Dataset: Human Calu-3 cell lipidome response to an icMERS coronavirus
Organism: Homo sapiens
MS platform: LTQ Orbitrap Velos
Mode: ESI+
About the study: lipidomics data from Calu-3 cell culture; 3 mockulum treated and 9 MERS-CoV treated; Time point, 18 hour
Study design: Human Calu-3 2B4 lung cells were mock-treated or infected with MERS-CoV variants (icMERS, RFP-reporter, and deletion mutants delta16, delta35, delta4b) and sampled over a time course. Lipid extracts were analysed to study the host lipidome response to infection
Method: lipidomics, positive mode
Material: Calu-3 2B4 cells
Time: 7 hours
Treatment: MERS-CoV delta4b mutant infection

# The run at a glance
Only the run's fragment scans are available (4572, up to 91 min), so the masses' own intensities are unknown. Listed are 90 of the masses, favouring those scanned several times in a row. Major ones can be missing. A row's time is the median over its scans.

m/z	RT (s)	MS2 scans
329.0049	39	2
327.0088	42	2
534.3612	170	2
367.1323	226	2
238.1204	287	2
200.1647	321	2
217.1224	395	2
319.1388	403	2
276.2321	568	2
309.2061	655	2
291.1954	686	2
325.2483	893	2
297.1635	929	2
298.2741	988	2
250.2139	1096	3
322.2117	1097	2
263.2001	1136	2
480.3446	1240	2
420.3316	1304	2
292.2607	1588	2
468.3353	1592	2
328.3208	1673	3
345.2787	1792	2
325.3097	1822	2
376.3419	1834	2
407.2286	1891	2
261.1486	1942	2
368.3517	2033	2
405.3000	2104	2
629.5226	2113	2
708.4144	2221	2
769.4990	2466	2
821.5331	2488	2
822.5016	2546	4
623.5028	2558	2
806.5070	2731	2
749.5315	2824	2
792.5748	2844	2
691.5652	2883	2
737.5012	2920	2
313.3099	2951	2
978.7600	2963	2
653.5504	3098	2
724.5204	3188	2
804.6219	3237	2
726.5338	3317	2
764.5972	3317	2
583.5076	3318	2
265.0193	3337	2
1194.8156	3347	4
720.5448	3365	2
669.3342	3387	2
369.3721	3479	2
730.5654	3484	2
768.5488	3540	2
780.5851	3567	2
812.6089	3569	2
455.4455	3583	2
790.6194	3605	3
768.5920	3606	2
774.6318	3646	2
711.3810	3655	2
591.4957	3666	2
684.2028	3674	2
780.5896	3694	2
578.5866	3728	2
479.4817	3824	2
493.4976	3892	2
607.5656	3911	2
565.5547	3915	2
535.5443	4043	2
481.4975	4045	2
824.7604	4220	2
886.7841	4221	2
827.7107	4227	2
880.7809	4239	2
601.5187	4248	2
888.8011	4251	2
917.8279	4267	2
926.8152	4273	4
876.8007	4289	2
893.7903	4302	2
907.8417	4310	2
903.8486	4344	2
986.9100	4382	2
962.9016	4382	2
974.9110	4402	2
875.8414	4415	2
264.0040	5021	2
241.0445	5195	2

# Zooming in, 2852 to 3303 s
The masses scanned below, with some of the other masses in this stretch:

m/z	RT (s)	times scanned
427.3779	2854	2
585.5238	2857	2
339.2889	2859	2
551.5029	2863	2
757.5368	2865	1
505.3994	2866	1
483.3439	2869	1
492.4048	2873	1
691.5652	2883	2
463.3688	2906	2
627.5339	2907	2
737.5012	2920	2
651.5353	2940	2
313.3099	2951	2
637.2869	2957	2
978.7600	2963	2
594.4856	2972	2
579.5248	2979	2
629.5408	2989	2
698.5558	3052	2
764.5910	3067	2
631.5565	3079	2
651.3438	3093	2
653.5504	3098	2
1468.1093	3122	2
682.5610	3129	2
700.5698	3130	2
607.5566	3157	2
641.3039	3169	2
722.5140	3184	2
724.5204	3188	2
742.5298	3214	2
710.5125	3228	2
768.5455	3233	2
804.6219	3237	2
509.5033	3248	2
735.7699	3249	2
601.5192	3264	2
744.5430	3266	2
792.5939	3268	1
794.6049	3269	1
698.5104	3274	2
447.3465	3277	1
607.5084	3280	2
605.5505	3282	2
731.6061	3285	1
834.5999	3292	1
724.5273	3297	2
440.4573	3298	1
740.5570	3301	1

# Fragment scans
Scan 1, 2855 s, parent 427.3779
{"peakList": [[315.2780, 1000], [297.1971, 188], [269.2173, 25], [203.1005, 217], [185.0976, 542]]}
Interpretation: Composition C26H51O4+; not identified further. This scan alone may not settle the call. Much of the strong signal is not assigned to this ion.

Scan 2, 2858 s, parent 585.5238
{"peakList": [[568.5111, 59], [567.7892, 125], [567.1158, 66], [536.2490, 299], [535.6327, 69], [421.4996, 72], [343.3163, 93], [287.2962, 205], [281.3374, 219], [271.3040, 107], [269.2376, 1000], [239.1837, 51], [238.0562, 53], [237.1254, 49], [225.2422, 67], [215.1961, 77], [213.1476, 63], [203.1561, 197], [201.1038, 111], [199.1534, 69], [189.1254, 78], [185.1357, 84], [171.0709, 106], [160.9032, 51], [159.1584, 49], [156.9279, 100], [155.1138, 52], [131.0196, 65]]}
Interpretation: Tentative composition C39H69O3+. This scan alone may not settle the call. Much of the strong signal is not assigned to this ion.

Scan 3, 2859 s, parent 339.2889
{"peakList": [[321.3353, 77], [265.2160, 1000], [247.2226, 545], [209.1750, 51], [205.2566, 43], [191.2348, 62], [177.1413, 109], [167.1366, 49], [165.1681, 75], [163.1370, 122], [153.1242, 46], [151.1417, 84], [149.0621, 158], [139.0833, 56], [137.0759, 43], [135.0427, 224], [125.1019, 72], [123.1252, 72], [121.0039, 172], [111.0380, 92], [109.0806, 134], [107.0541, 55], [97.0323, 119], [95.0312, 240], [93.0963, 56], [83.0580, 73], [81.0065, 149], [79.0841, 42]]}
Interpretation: Tentative composition C21H39O3+. Much of the strong signal is not assigned to this ion.

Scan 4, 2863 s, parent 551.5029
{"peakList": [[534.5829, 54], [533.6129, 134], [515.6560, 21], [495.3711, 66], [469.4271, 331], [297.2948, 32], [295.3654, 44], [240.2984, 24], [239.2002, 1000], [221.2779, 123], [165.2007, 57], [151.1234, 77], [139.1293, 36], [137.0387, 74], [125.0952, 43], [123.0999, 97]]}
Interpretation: Tentative composition C35H67O4+.
Assigned peaks: 125.0952 C8H13O+; 239.2002 C15H27O2+; 469.4271 C29H57O4+ (C6H10 lost)

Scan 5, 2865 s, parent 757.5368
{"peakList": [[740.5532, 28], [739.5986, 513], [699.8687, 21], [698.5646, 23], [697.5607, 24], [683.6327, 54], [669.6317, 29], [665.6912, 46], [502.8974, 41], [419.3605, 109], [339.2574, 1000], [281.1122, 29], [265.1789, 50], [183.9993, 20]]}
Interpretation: Tentative composition C42H78O9P+. This scan alone may not settle the call. Much of the strong signal is not assigned to this ion.

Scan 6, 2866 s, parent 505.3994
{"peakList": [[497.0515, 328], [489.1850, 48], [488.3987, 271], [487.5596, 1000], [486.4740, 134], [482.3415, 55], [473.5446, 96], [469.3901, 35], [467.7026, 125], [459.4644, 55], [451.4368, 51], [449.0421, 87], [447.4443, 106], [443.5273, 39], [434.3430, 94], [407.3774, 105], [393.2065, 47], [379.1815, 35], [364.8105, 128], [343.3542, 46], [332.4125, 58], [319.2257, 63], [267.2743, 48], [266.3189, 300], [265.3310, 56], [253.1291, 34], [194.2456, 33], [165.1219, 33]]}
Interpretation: Tentative composition C30H53N2O4+. This scan alone may not settle the call.

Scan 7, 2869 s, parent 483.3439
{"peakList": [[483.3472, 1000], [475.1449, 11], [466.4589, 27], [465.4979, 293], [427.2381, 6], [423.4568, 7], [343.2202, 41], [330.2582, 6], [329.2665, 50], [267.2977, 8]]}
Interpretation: Composition C29H48NaO4+; not identified further. This scan alone may not settle the call.

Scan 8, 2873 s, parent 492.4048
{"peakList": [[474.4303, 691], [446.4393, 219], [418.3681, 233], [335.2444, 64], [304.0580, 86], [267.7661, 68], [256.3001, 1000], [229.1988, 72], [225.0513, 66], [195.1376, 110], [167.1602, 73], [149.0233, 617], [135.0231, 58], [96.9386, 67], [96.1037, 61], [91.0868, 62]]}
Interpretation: Tentative composition C30H54NO4+. This scan alone may not settle the call.
Assigned peaks: 149.0233 C8H5O3+; 195.1376 C12H19O2+; 256.3001 C17H38N+; 418.3681 C27H48NO2+ (C3H6O2 lost)

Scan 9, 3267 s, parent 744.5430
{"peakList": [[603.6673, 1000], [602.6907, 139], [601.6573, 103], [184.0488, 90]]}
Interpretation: Tentative composition C41H77NO8P+. What was isolated is the M+2 isotope of that ion.

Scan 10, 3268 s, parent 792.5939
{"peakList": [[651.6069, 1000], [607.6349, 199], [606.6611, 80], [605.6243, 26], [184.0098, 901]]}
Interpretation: Tentative composition C46H83NO7P+. This ion alone may not settle the call.

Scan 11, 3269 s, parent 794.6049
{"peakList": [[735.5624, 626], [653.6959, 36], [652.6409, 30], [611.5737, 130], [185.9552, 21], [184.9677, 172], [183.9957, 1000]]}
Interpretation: Likely the lipid PC 38:3 (C46H86NO8P, [M+H-H2O]+).

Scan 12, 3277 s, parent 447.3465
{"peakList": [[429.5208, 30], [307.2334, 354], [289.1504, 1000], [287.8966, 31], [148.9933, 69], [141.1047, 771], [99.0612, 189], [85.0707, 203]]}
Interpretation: Tentative composition C28H47O4+. This scan alone may not settle the call. Much of the strong signal is not assigned to this ion.

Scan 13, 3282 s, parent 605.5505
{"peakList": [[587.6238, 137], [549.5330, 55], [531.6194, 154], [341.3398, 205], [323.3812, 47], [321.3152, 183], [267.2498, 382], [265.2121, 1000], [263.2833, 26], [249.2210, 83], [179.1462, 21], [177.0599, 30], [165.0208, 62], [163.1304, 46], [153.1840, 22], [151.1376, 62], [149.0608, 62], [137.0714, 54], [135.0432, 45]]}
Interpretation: Composition C39H73O4+; not identified further. This scan alone may not settle the call.

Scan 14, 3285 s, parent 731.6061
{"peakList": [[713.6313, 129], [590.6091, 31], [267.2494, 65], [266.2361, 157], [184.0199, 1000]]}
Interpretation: Composition C41H84N2O6P+; not identified further. This scan alone may not settle the call.

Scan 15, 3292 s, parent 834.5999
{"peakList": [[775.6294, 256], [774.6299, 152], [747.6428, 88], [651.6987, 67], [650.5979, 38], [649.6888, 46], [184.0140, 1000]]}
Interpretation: Tentative composition C48H85NO8P+. This scan alone may not settle the call.

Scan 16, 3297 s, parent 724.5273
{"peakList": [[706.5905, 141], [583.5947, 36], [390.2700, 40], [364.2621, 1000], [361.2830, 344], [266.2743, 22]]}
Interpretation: Tentative composition C41H75NO7P+.
Assigned peaks: 364.2621 C18H39NO4P+

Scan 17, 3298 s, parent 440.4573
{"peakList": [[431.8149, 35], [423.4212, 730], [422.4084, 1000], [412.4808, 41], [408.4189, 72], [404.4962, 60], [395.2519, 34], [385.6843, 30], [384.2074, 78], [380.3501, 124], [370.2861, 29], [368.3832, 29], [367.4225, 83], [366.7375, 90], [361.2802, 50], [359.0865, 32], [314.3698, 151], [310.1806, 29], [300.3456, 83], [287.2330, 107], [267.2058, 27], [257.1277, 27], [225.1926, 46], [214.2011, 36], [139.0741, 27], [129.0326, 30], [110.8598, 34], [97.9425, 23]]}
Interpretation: Tentative composition C27H58N3O+. This scan alone may not settle the call. Much of the strong signal is not assigned to this ion.

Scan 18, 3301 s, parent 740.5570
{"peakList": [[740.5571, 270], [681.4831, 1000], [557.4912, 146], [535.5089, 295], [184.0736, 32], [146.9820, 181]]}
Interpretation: Tentatively the lipid PC O-32:1 (C40H80NO7P, [M+Na]+).
Assigned peaks: 146.9820 C2H5NaO4P+; 535.5089 C35H67O3+; 681.4831 C37H71NaO7P+ (C3H9N lost); 740.5571 C40H80NNaO7P+ precursor

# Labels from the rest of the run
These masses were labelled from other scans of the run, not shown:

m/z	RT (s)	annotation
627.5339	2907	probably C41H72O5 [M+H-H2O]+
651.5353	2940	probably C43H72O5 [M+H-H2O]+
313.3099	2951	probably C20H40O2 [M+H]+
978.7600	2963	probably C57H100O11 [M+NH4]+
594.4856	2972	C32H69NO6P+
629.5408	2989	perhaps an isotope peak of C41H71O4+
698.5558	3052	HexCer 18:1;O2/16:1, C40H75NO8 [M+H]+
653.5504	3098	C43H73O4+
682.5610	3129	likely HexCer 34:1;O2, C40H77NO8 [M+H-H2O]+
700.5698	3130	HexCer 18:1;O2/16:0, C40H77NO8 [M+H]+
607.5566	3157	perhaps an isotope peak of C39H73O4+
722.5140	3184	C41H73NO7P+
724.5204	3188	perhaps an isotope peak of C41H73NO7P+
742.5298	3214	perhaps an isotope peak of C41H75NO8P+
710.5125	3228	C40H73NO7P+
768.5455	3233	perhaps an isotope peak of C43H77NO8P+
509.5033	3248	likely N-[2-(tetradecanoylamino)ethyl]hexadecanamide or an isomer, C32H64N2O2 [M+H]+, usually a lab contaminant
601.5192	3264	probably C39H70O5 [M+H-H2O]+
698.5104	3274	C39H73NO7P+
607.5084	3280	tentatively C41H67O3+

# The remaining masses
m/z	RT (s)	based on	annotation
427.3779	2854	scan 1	probably C26H51O4+ (the spectrum may be mixed)
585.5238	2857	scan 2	tentatively C39H69O3+ (the spectrum may be mixed)
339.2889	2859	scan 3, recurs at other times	tentatively C21H39O3+ (the spectrum may be mixed) (perhaps background, or a peak's tail)
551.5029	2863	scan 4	tentatively C35H67O4+
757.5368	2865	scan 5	tentatively C42H78O9P+ (the spectrum may be mixed)
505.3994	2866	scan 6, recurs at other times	tentatively C30H53N2O4+ (perhaps background, or a peak's tail)
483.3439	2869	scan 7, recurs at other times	probably C29H48NaO4+ (perhaps background, or a peak's tail)
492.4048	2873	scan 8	tentatively C30H54NO4+
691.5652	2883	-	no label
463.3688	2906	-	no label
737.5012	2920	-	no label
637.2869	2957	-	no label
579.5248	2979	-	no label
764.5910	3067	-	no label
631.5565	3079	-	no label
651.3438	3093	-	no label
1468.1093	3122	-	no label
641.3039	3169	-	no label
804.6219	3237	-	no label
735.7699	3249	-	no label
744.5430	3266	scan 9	perhaps an isotope peak of C41H77NO8P+
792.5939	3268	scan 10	tentatively C46H83NO7P+
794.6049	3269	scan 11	likely PC 38:3, C46H86NO8P [M+H-H2O]+
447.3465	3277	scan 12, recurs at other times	tentatively C28H47O4+ (the spectrum may be mixed) (perhaps background, or a peak's tail)
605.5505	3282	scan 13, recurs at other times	probably C39H73O4+ (perhaps background, or a peak's tail)
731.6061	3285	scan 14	probably C41H84N2O6P+
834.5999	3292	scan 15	tentatively C48H85NO8P+
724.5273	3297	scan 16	tentatively C41H75NO7P+
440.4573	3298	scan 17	tentatively C27H58N3O+ (the spectrum may be mixed)
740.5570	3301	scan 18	tentatively PC O-32:1, C40H80NO7P [M+Na]+